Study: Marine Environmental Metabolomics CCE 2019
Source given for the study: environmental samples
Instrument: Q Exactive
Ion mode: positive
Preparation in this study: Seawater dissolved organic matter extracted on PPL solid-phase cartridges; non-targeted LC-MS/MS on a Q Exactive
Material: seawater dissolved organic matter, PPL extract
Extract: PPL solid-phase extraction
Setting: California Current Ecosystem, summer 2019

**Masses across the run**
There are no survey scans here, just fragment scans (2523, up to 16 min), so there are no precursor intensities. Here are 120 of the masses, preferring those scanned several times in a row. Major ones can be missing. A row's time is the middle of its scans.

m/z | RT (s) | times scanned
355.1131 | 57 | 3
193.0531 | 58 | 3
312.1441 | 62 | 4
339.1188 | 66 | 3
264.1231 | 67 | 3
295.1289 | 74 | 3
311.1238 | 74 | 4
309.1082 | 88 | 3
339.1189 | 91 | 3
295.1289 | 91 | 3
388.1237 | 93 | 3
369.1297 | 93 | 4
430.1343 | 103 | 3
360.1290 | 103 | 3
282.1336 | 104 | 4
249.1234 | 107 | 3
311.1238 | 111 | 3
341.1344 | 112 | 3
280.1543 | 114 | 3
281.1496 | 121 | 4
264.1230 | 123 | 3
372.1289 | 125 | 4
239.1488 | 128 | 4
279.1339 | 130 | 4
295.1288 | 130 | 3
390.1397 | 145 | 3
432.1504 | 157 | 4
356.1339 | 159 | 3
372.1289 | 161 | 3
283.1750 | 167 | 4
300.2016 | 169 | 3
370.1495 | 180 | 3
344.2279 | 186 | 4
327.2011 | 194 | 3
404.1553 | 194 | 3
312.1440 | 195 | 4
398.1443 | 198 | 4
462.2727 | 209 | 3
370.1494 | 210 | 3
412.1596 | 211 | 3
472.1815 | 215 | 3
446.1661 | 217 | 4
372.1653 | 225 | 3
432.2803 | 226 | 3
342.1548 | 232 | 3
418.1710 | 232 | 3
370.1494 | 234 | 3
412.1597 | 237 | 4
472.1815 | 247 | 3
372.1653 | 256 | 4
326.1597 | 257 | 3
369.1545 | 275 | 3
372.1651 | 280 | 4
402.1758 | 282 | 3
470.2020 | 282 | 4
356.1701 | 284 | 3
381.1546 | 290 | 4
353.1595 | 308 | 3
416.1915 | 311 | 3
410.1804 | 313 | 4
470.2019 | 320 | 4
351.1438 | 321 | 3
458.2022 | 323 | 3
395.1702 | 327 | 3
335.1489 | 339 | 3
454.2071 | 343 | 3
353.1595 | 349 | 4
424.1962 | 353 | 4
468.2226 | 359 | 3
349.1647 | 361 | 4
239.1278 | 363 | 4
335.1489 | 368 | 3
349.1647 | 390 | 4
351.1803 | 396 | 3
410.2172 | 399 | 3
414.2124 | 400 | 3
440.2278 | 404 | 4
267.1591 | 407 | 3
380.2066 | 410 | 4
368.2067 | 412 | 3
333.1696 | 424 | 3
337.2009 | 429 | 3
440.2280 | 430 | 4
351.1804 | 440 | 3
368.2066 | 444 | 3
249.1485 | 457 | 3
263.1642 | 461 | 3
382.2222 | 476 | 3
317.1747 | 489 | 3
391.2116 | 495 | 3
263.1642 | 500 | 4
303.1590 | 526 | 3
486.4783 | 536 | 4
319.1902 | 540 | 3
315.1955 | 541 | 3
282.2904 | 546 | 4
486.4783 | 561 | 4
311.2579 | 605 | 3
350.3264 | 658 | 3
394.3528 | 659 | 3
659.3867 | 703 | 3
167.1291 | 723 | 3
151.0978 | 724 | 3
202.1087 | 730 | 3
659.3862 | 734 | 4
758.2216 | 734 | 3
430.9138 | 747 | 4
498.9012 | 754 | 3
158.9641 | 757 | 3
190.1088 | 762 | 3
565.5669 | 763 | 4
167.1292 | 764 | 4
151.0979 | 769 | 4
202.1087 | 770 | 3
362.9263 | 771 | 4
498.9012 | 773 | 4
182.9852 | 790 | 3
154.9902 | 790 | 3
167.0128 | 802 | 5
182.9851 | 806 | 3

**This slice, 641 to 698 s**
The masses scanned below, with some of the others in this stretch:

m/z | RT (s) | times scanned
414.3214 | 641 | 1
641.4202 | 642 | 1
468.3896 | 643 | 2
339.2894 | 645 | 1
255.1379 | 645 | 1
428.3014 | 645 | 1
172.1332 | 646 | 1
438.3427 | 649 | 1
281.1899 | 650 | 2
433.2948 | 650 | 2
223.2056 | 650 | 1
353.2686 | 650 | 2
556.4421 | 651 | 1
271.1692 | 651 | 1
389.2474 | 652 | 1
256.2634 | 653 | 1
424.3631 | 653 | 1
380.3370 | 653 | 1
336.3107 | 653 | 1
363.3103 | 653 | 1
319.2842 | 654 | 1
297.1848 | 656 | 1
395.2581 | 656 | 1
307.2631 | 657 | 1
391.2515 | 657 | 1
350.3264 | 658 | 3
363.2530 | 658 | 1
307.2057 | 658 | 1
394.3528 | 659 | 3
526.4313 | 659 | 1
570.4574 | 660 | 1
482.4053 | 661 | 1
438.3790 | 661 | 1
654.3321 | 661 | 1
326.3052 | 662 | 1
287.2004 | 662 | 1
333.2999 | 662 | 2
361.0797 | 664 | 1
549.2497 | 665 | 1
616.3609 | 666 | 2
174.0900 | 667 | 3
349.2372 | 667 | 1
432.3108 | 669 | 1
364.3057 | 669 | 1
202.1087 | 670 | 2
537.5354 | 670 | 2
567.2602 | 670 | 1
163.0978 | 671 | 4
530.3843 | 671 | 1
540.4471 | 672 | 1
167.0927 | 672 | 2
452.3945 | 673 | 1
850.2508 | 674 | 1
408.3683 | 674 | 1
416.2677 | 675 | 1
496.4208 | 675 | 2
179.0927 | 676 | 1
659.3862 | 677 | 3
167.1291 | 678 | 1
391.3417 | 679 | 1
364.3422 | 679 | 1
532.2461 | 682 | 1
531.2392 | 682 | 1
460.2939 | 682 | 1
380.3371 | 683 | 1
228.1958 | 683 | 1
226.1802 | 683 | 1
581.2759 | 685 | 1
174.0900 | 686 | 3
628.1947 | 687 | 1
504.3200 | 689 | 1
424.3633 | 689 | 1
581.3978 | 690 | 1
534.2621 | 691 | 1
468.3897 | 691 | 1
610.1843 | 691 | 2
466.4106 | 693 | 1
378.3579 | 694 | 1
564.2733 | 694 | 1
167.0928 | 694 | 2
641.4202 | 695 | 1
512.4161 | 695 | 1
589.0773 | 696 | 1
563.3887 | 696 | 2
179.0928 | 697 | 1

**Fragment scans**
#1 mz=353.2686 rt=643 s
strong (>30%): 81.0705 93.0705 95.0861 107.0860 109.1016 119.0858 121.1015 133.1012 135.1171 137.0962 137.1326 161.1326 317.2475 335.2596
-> Likely formula C21H36O4 ([M+H]+, ion C21H37O4+).
Peak formulas, by exact mass:
81.0705: C6H9+
93.0705: C7H9+
95.0861: C7H11+
107.0860: C8H11+
109.1016: C8H13+
119.0858: C9H11+
135.1171: C10H15+
137.0962: C9H13O+
137.1326: C10H17+
161.1326: C12H17+
335.2596: C21H35O3+ (loss of H2O)

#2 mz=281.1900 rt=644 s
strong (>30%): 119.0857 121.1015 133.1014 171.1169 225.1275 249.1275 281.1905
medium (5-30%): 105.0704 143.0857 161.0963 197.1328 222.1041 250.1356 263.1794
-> The ion is C20H25O+.
Peak formulas, by exact mass:
105.0704: C8H9+
119.0857: C9H11+
143.0857: C11H11+
161.0963: C11H13O+
171.1169: C13H15+
197.1328: C15H17+ (loss of C5H8O)
225.1275: C16H17O+ (loss of C4H8)
281.1905: C20H25O+ precursor

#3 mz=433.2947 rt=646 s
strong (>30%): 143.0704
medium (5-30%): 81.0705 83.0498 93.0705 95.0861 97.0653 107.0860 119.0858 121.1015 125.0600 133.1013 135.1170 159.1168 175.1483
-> The ion is C26H41O5+.
Peak formulas, by exact mass:
81.0705: C6H9+
83.0498: C5H7O+
93.0705: C7H9+
95.0861: C7H11+
97.0653: C6H9O+
107.0860: C8H11+
119.0858: C9H11+
125.0600: C7H9O2+
135.1170: C10H15+
143.0704: C7H11O3+
159.1168: C12H15+
175.1483: C13H19+

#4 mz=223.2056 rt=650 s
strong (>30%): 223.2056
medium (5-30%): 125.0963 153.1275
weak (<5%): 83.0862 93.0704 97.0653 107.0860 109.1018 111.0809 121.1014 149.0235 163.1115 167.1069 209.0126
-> Likely formula C15H26O ([M+H]+, ion C15H27O+).
Chance of each structure for C15H26O [M+H]+:
3-heptyl-5,5-dimethylcyclohex-2-en-1-one, CCCCCCCC1=CC(=O)CC(C)(C)C1 43%
something else 57%
Peak formulas, by exact mass:
83.0862: C6H11+
93.0704: C7H9+
97.0653: C6H9O+
107.0860: C8H11+
109.1018: C8H13+
111.0809: C7H11O+
125.0963: C8H13O+ (loss of C7H14)
153.1275: C10H17O+ (loss of C5H10)
223.2056: C15H27O+ precursor

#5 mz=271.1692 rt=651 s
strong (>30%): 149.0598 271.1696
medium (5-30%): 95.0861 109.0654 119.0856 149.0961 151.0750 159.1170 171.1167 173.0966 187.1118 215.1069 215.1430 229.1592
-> The ion is C18H23O2+. May be an in-source fragment.
Peak formulas, by exact mass:
95.0861: C7H11+
109.0654: C7H9O+
119.0856: C9H11+
149.0598: C9H9O2+
149.0961: C10H13O+
151.0750: C9H11O2+
159.1170: C12H15+
171.1167: C13H15+
173.0966: C12H13O+ (loss of C6H10O)
187.1118: C13H15O+ (loss of C5H8O)
215.1069: C14H15O2+ (loss of C4H8)
215.1430: C15H19O+ (loss of C3H4O)
229.1592: C16H21O+ (loss of C2H2O)
271.1696: C18H23O2+ precursor

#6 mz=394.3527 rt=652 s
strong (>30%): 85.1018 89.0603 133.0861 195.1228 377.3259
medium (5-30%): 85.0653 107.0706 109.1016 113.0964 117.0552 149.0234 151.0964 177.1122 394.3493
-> Likely formula C21H44O5 ([M+NH4]+, ion C21H48NO5+). Class: Organooxygen compounds.
Chance of each structure for C21H44O5 [M+NH4]+:
2-[2-[2-(2-tridecoxyethoxy)ethoxy]ethoxy]ethanol, CCCCCCCCCCCCCOCCOCCOCCOCCO 39%
2-[2-[2-[2-(11-methyldodecoxy)ethoxy]ethoxy]ethoxy]ethanol, CC(C)CCCCCCCCCCOCCOCCOCCOCCO 11%
CCCCCCCCCC(C)CCOCCOCCOCCOCCO (in silico) 3%
something else 47%
Peak formulas, by exact mass:
85.0653: C5H9O+
85.1018: C6H13+
107.0706: C4H11O3+
109.1016: C8H13+
113.0964: C7H13O+
117.0552: C5H9O3+
151.0964: C6H15O4+
195.1228: C8H19O5+

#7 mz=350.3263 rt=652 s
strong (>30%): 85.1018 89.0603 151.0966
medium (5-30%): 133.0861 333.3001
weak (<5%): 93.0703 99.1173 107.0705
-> [M+NH4]+ of C19H40O4; a weak lead is 2-[2-(2-tridecoxyethoxy)ethoxy]ethanol, CCCCCCCCCCCCCOCCOCCOCCO or something close to it.
Peak formulas, by exact mass:
85.1018: C6H13+
107.0705: C4H11O3+
151.0966: C6H15O4+

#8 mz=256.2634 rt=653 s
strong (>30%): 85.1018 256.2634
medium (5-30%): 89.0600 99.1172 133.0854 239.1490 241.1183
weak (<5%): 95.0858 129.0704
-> The ion is C16H34NO+.
Peak formulas, by exact mass:
85.1018: C6H13+
95.0858: C7H11+
99.1172: C7H15+
256.2634: C16H34NO+ precursor

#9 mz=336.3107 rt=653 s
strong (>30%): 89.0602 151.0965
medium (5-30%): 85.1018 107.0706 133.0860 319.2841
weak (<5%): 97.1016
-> Likely Triethylene Glycol Monododecyl Ether, CCCCCCCCCCCCOCCOCCOCCO or a close isomer (C18H38O4, [M+NH4]+).
Peak formulas, by exact mass:
85.1018: C6H13+
107.0706: C4H11O3+
151.0965: C6H15O4+

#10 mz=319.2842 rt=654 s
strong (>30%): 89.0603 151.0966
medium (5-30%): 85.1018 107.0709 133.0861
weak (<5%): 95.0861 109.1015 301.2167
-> Elutes with scan 9, and together they fit one molecule, C18H38O4, as [M+NH4]+ there and [M+H]+ here. C18H38O4, [M+H]+: Triethylene Glycol Monododecyl Ether or an isomer (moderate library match). C(CC)CCCCCCCCCOCCOCCOCCO The spectrum does not place double bonds or branches.
Peak formulas, by exact mass:
85.1018: C6H13+
107.0709: C4H11O3+
151.0966: C6H15O4+

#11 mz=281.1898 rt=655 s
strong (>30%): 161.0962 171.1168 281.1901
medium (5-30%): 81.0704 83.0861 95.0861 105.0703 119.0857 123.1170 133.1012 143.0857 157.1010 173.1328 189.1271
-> The ion is C20H25O+.
Peak formulas, by exact mass:
81.0704: C6H9+
83.0861: C6H11+
95.0861: C7H11+
105.0703: C8H9+
119.0857: C9H11+
123.1170: C9H15+
143.0857: C11H11+
157.1010: C12H13+
161.0962: C11H13O+
171.1168: C13H15+
173.1328: C13H17+
281.1901: C20H25O+ precursor

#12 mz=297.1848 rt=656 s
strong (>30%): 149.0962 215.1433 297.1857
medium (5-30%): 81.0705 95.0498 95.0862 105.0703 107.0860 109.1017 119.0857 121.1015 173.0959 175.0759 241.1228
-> The ion is C20H25O2+.
Peak formulas, by exact mass:
81.0705: C6H9+
95.0498: C6H7O+
95.0862: C7H11+
105.0703: C8H9+
107.0860: C8H11+
109.1017: C8H13+
119.0857: C9H11+
149.0962: C10H13O+
173.0959: C12H13O+
175.0759: C11H11O2+
215.1433: C15H19O+ (loss of C5H6O)
241.1228: C16H17O2+ (loss of C4H8)
297.1857: C20H25O2+ precursor

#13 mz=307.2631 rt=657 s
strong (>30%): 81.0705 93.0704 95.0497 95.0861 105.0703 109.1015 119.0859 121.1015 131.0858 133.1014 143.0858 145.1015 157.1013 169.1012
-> The ion is C20H35O2+.
Peak formulas, by exact mass:
81.0705: C6H9+
93.0704: C7H9+
95.0497: C6H7O+
95.0861: C7H11+
105.0703: C8H9+
109.1015: C8H13+
119.0859: C9H11+
131.0858: C10H11+
143.0858: C11H11+
157.1013: C12H13+

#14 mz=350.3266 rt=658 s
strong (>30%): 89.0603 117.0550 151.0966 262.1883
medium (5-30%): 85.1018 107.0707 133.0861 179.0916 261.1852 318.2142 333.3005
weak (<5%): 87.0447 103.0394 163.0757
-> Likely formula C19H40O4 ([M+NH4]+, ion C19H44NO4+).
Chance of each structure for C19H40O4 [M+NH4]+:
2-[2-(2-tridecoxyethoxy)ethoxy]ethanol, CCCCCCCCCCCCCOCCOCCOCCO 48%
something else 52%
Peak formulas, by exact mass:
85.1018: C6H13+
87.0447: C4H7O2+
107.0707: C4H11O3+
117.0550: C5H9O3+
151.0966: C6H15O4+
333.3005: C19H41O4+ (loss of NH3)

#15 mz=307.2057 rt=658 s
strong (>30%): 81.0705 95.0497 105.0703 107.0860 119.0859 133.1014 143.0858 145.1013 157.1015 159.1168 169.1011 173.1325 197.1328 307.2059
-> Ion formula probably C22H27O+.
Peak formulas, by exact mass:
81.0705: C6H9+
95.0497: C6H7O+
105.0703: C8H9+
107.0860: C8H11+
119.0859: C9H11+
143.0858: C11H11+
157.1015: C12H13+
159.1168: C12H15+
169.1011: C13H13+
173.1325: C13H17+
197.1328: C15H17+
307.2059: C22H27O+ precursor

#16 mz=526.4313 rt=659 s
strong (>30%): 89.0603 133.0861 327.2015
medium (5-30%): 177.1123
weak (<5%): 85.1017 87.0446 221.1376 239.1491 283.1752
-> Likely formula C27H56O8 ([M+NH4]+, ion C27H60NO8+). Class: Organooxygen compounds.
Chance of each structure for C27H56O8 [M+NH4]+:
CCCCCCCCCCCCCOCCOCCOCCOCCOCCOCCOCCO 19%
CCCCCCCCCCCC(C)OCCOCCOCCOCCOCCOCCOCCO (in silico) 10%
something else 71%
Peak formulas, by exact mass:
239.1491: C10H23O6+

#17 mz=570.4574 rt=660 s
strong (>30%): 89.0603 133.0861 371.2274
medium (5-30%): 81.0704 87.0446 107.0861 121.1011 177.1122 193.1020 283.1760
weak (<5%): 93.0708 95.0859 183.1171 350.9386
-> Likely formula C29H60O9 ([M+NH4]+, ion C29H64NO9+).
Chance of each structure for C29H60O9 [M+NH4]+:
CCCCCCCCCCCC(C)OCCOCCOCCOCCOCCOCCOCCOCCO 26%
CCCCCCCCCCCCCOCCOCCOCCOCCOCCOCCOCCOCCO 14%
CCCCCCCCCCC(CC)OCCOCCOCCOCCOCCOCCOCCOCCO (in silico) 4%
CCCCCCC(CCCCCC)OCCOCCOCCOCCOCCOCCOCCOCCO (in silico) 3%
something else 53%
Peak formulas, by exact mass:
81.0704: C6H9+
87.0446: C4H7O2+
89.0603: C4H9O2+
107.0861: C8H11+
177.1122: C8H17O4+
193.1020: C15H13+
283.1760: C12H27O7+

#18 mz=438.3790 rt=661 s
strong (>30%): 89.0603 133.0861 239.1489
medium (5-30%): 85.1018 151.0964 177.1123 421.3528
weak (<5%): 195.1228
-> Likely formula C23H48O6 ([M+NH4]+, ion C23H52NO6+). Class: Organooxygen compounds.
Chance of each structure for C23H48O6 [M+NH4]+:
2-[2-[2-[2-(2-tridecoxyethoxy)ethoxy]ethoxy]ethoxy]ethanol, CCCCCCCCCCCCCOCCOCCOCCOCCOCCO 22%
CCCCCCCCCCCC(C)OCCOCCOCCOCCOCCO (in silico) 5%
something else 73%
Peak formulas, by exact mass:
85.1018: C6H13+
151.0964: C6H15O4+
195.1228: C8H19O5+
239.1489: C10H23O6+
421.3528: C23H49O6+ (loss of NH3)

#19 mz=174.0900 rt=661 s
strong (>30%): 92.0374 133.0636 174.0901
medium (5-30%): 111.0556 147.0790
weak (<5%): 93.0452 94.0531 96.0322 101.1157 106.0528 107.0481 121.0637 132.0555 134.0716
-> Neutral losses: HCN to 147.0790. By mass alone: 134.0716 C7H8N3+.

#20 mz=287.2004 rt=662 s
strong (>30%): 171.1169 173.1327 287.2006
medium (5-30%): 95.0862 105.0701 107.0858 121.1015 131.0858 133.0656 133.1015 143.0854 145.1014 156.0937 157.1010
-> The ion is C19H27O2+. May be an in-source fragment.
Peak formulas, by exact mass:
95.0862: C7H11+
105.0701: C8H9+
107.0858: C8H11+
131.0858: C10H11+
133.0656: C9H9O+
143.0854: C11H11+
156.0937: C12H12+•
157.1010: C12H13+
171.1169: C13H15+
173.1327: C13H17+
287.2006: C19H27O2+ precursor

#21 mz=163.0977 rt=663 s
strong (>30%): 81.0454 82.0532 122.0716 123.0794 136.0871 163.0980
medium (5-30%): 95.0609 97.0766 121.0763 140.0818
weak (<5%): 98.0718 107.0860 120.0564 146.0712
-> The ion is C8H11N4+.
Peak formulas, by exact mass:
81.0454: C4H5N2+ (loss of C4H6N2)
95.0609: C5H7N2+ (loss of C3H4N2)
97.0766: C5H9N2+ (loss of C3H2N2)
121.0763: C7H9N2+ (loss of CH2N2)
122.0716: C6H8N3+ (loss of C2H3N)
123.0794: C6H9N3+•
136.0871: C7H10N3+ (loss of HCN)
163.0980: C8H11N4+ precursor

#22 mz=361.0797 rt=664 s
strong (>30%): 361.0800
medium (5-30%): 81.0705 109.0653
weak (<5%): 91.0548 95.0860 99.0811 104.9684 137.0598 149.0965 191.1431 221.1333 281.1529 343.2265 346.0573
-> Formula candidates: C19H22BrO2+, score 0.56; C13H18N2O8P+, score 0.38. Under C19H22BrO2+: fragment formulas: 221.1333 C17H17+, 191.1431 C13H19O+, 149.0965 C10H13O+, 137.0598 C8H9O2+, 109.0653 C7H9O+, 99.0811 C6H11O+, 95.0860 C7H11+, 91.0548 C7H7+, 81.0705 C6H9+.

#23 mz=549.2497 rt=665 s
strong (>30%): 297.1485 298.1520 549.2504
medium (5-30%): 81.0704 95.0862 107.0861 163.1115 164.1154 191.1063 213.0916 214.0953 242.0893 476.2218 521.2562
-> Neutral losses: CO to 521.2562. By mass alone: 107.0861 C8H11+, 95.0862 C7H11+, 81.0704 C6H9+.

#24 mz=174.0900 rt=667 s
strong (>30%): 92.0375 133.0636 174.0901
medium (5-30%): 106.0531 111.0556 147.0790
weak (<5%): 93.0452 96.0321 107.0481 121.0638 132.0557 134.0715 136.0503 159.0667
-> Neutral losses: HCN to 147.0790. By mass alone: 134.0715 C7H8N3+, 132.0557 C7H6N3+.

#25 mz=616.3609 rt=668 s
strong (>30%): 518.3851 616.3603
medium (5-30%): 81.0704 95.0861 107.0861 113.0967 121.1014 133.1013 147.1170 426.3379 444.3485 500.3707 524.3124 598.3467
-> Neutral losses: H3PO4 to 518.3851. Formula candidates: C31H55NO9P+, score 0.87. Top candidate: [M+H]+ of C31H54NO9P. Under C31H55NO9P+: peaks explained: 518.3851 C31H52NO5+, 444.3485 C28H46NO3+, 426.3379 C28H44NO2+, 147.1170 C11H15+, 113.0967 C7H13O+, 107.0861 C8H11+, 95.0861 C7H11+, 81.0704 C6H9+.

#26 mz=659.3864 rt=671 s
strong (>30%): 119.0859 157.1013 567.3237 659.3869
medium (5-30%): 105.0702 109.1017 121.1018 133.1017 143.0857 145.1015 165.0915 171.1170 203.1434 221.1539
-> By mass alone: 171.1170 C13H15+, 157.1013 C12H13+, 143.0857 C11H11+, 119.0859 C9H11+, 109.1017 C8H13+, 105.0702 C8H9+.

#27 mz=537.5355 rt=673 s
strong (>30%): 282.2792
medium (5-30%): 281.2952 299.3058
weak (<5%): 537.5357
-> Likely N-[2-(hexadecanoylamino)ethyl]hexadecanamide, CCCCCCCCCCCCCCCC(=O)NCCNC(=O)CCCCCCCCCCCCCCC or a close isomer (C34H68N2O2, [M+H]+). Class: Fatty Acyls.
Peak formulas, by exact mass:
281.2952: C18H37N2+
282.2792: C18H36NO+
537.5357: C34H69N2O2+ precursor

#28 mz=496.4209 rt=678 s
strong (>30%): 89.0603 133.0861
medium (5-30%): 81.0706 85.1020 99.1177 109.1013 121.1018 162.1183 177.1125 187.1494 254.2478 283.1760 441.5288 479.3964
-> Likely formula C26H54O7 ([M+NH4]+, ion C26H58NO7+). A better scan would help confirm this.
Chance of each structure for C26H54O7 [M+NH4]+:
3,6,9,12,15,18-Hexaoxadotriacontan-1-ol, CCCCCCCCCCCCCCOCCOCCOCCOCCOCCOCCO 28%
CCCCCCCCCCCCC(C)OCCOCCOCCOCCOCCOCCO (in silico) 5%
something else 67%
Peak formulas, by exact mass:
81.0706: C6H9+
85.1020: C6H13+
99.1177: C7H15+
109.1013: C8H13+
187.1494: C14H19+
283.1760: C12H27O7+
479.3964: C26H55O7+ (loss of NH3)

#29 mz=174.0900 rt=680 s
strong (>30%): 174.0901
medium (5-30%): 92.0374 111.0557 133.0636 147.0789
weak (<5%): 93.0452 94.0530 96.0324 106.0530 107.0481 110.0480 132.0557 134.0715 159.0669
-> Neutral losses: HCN to 147.0789. By mass alone: 159.0669 C8H7N4+, 134.0715 C7H8N3+, 132.0557 C7H6N3+.

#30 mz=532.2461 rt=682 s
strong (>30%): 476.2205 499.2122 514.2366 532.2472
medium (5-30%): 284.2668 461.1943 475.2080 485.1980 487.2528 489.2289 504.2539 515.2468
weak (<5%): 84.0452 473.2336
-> Neutral losses: H2O to 514.2366, CO to 504.2539. Formula candidates: C28H39NO7P+, score 0.75; C33H35NNaO4+, score 0.22. Top candidate: [M+H]+ of C28H38NO7P. Under C28H39NO7P+: fragments: 514.2366 C28H37NO6P+, 504.2539 C27H39NO6P+, 476.2205 C25H35NO6P+.

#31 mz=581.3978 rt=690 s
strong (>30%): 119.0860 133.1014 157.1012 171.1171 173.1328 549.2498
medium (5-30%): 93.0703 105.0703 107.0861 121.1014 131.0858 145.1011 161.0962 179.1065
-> Likely formula C40H52O3 ([M+H]+, ion C40H53O3+).
Peak formulas, by exact mass:
93.0703: C7H9+
105.0703: C8H9+
107.0861: C8H11+
119.0860: C9H11+
131.0858: C10H11+
157.1012: C12H13+
161.0962: C11H13O+
171.1171: C13H15+
173.1328: C13H17+
179.1065: C11H15O2+

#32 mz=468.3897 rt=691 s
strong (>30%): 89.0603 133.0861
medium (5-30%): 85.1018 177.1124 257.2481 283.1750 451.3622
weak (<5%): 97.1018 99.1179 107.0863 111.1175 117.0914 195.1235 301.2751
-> Likely formula C24H50O7 ([M+NH4]+, ion C24H54NO7+). Class: Organooxygen compounds.
Chance of each structure for C24H50O7 [M+NH4]+:
Hexaethylene glycol monododecyl ether, CCCCCCCCCCCCOCCOCCOCCOCCOCCOCCO 38%
CCCCCCCCCCC(C)OCCOCCOCCOCCOCCOCCO (in silico) 5%
something else 57%
Peak formulas, by exact mass:
85.1018: C6H13+
97.1018: C7H13+
117.0914: C6H13O2+
257.2481: C16H33O2+

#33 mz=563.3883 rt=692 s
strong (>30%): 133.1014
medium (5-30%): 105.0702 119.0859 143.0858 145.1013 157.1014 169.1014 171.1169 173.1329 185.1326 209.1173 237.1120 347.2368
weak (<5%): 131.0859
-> Ion formula probably C40H51O2+.
Peak formulas, by exact mass:
105.0702: C8H9+
119.0859: C9H11+
131.0859: C10H11+
143.0858: C11H11+
157.1014: C12H13+
169.1014: C13H13+
171.1169: C13H15+
173.1329: C13H17+
185.1326: C14H17+

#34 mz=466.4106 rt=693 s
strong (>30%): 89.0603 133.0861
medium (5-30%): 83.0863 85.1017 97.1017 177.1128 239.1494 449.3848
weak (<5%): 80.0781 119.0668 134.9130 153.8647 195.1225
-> [M+NH4]+ of C25H52O6; a weak lead is CCCCCCCCCCCCCCCOCCOCCOCCOCCOCCO or something close to it. Class: Organooxygen compounds.
Peak formulas, by exact mass:
83.0863: C6H11+
85.1017: C6H13+
97.1017: C7H13+
195.1225: C8H19O5+
239.1494: C10H23O6+
449.3848: C25H53O6+ (loss of NH3)

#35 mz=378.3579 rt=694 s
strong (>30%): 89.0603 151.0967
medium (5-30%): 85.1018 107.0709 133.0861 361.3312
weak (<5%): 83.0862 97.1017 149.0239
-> [M+NH4]+ of C21H44O4; a weak lead is 2-[2-(2-pentadecoxyethoxy)ethoxy]ethanol, CCCCCCCCCCCCCCCOCCOCCOCCO or something close to it.
Peak formulas, by exact mass:
85.1018: C6H13+
107.0709: C4H11O3+
151.0967: C6H15O4+

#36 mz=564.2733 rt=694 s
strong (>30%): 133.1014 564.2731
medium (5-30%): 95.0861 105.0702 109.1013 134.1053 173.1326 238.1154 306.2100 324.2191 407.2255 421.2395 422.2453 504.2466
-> By mass alone: 109.1013 C8H13+, 105.0702 C8H9+, 95.0861 C7H11+.

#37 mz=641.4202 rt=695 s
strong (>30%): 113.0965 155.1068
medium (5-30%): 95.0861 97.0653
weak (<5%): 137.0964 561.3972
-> Tentatively Crassostreaxanthin A acetate, CC(=O)CC1CC(C)C(C)(CC(=O)C(C)=CC=CC(C)=CC=CC=C(C)C=CC=C(C)C#CC2=C(C)CC(OC(C)=O)CC2(C)C)O1 (C42H56O5, [M+H]+).
Chance of each structure for C42H56O5 [M+H]+:
Crassostreaxanthin A acetate, CC(=O)CC1CC(C)C(C)(CC(=O)C(C)=CC=CC(C)=CC=CC=C(C)C=CC=C(C)C#CC2=C(C)CC(OC(C)=O)CC2(C)C)O1 66%
something else 34%
Peak formulas, by exact mass:
95.0861: C7H11+
97.0653: C6H9O+
113.0965: C7H13O+
155.1068: C9H15O2+

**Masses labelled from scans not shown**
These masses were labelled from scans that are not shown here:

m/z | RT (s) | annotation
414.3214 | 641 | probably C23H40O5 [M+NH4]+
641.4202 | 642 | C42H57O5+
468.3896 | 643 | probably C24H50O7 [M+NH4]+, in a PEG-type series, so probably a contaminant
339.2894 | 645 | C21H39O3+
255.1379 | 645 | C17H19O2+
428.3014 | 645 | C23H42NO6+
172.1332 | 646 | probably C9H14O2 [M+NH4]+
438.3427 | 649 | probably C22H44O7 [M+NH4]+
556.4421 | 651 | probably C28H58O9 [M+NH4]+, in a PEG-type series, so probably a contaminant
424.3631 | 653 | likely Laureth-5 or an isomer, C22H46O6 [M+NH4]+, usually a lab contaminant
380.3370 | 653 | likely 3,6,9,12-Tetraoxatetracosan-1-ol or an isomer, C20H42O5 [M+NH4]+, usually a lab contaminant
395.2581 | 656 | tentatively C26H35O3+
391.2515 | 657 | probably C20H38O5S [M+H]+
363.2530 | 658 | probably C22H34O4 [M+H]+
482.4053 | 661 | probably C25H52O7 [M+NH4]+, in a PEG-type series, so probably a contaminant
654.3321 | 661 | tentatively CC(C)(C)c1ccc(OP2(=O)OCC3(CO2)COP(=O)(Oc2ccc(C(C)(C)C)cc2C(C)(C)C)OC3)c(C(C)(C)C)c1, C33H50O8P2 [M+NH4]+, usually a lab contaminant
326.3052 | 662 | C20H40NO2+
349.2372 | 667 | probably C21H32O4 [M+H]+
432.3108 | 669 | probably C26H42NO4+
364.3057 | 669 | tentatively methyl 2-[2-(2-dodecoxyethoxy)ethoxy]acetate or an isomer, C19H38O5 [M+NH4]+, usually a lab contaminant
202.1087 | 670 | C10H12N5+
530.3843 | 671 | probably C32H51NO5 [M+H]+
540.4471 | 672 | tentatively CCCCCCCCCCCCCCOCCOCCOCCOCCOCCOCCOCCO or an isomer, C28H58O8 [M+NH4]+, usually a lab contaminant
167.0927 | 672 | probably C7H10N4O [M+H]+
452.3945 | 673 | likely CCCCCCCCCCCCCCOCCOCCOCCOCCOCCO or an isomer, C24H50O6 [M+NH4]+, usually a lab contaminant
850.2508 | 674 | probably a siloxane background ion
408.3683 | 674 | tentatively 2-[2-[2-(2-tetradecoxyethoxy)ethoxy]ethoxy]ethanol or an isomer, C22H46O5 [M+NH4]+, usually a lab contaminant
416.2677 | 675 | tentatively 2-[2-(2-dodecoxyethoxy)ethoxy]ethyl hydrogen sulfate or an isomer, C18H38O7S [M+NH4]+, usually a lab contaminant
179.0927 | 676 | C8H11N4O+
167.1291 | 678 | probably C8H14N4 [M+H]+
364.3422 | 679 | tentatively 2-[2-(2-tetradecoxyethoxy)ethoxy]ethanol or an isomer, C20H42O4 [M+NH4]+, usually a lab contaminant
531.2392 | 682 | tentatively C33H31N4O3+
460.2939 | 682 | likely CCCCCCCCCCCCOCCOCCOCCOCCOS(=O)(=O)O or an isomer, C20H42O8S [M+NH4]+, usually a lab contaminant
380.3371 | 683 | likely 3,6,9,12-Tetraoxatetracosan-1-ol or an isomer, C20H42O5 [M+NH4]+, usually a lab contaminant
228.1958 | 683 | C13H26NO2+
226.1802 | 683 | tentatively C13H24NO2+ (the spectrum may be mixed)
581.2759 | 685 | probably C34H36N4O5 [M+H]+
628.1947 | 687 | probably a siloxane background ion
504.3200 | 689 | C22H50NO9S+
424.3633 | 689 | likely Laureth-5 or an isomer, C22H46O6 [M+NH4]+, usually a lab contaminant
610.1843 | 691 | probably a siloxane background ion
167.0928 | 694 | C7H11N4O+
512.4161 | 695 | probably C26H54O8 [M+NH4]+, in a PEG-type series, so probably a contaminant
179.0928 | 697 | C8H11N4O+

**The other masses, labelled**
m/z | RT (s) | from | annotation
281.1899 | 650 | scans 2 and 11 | C20H25O+
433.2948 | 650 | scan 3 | C26H41O5+
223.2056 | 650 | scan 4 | probably C15H26O [M+H]+
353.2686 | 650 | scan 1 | probably C21H36O4 [M+H]+
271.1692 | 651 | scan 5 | C18H23O2+
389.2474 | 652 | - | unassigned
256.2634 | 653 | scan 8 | C16H34NO+
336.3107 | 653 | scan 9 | likely Triethylene Glycol Monododecyl Ether or an isomer, C18H38O4 [M+NH4]+, usually a lab contaminant
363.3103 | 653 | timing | probably [M+H]+ of the molecule that gives 380.3370 (likely 3,6,9,12-Tetraoxatetracosan-1-ol or an isomer), usually a lab contaminant
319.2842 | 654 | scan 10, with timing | probably [M+H]+ of the molecule that gives 336.3107 (likely Triethylene Glycol Monododecyl Ether or an isomer), usually a lab contaminant
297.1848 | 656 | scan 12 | C20H25O2+
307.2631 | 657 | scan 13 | C20H35O2+
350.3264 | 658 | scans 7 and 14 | tentatively 2-[2-(2-tridecoxyethoxy)ethoxy]ethanol or an isomer, C19H40O4 [M+NH4]+, usually a lab contaminant
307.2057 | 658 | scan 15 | tentatively C22H27O+
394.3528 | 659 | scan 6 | probably C21H44O5 [M+NH4]+, in a PEG-type series, so probably a contaminant
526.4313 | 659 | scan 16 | probably C27H56O8 [M+NH4]+, in a PEG-type series, so probably a contaminant
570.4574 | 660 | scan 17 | probably C29H60O9 [M+NH4]+, in a PEG-type series, so probably a contaminant
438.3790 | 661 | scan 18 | probably C23H48O6 [M+NH4]+, in a PEG-type series, so probably a contaminant
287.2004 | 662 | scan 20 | C19H27O2+
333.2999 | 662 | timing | probably [M+H]+ of the molecule that gives 350.3264 (tentatively 2-[2-(2-tridecoxyethoxy)ethoxy]ethanol or an isomer), usually a lab contaminant
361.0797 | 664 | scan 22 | unassigned
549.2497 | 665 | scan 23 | unassigned
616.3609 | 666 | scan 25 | unassigned
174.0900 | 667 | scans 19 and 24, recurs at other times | unassigned (perhaps background, or a peak's tail)
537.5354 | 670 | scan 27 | likely N-[2-(hexadecanoylamino)ethyl]hexadecanamide or an isomer, C34H68N2O2 [M+H]+, usually a lab contaminant
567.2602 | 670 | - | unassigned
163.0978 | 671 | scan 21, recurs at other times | C8H11N4+ (perhaps background, or a peak's tail)
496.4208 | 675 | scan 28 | probably C26H54O7 [M+NH4]+, in a PEG-type series, so probably a contaminant
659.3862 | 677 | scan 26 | unassigned
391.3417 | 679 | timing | probably [M+H]+ of the molecule that gives 408.3683 (C22H46O5), usually a lab contaminant
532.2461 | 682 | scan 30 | unassigned
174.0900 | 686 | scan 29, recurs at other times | unassigned (perhaps background, or a peak's tail)
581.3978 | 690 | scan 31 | probably C40H52O3 [M+H]+
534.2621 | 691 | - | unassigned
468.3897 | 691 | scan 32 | probably C24H50O7 [M+NH4]+, in a PEG-type series, so probably a contaminant
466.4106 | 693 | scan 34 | tentatively CCCCCCCCCCCCCCCOCCOCCOCCOCCOCCO or an isomer, C25H52O6 [M+NH4]+, usually a lab contaminant
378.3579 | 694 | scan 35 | tentatively 2-[2-(2-pentadecoxyethoxy)ethoxy]ethanol or an isomer, C21H44O4 [M+NH4]+, usually a lab contaminant
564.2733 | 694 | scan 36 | unassigned
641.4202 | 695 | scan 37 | tentatively Crassostreaxanthin A acetate, C42H56O5 [M+H]+
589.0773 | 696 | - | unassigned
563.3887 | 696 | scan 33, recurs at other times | tentatively C40H51O2+ (perhaps background, or a peak's tail)

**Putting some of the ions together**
- At 653 s, 2 masses probably come from one molecule, likely 3,6,9,12-Tetraoxatetracosan-1-ol or an isomer (C20H42O5), usually a lab contaminant: 380.3370 [M+NH4]+ and 363.3103 [M+H]+.
- At 653 s, 2 masses probably come from one molecule, likely Triethylene Glycol Monododecyl Ether or an isomer (C18H38O4), usually a lab contaminant: 336.3107 [M+NH4]+ and 319.2842 [M+H]+.
- At 658 s, 2 masses probably come from one molecule, tentatively 2-[2-(2-tridecoxyethoxy)ethoxy]ethanol or an isomer (C19H40O4), usually a lab contaminant: 350.3264 [M+NH4]+ and 333.2999 [M+H]+.
- At 674 s, 2 masses probably come from one molecule, tentatively 2-[2-[2-(2-tetradecoxyethoxy)ethoxy]ethoxy]ethanol or an isomer (C22H46O5), usually a lab contaminant: 408.3683 [M+NH4]+ and 391.3417 [M+H]+.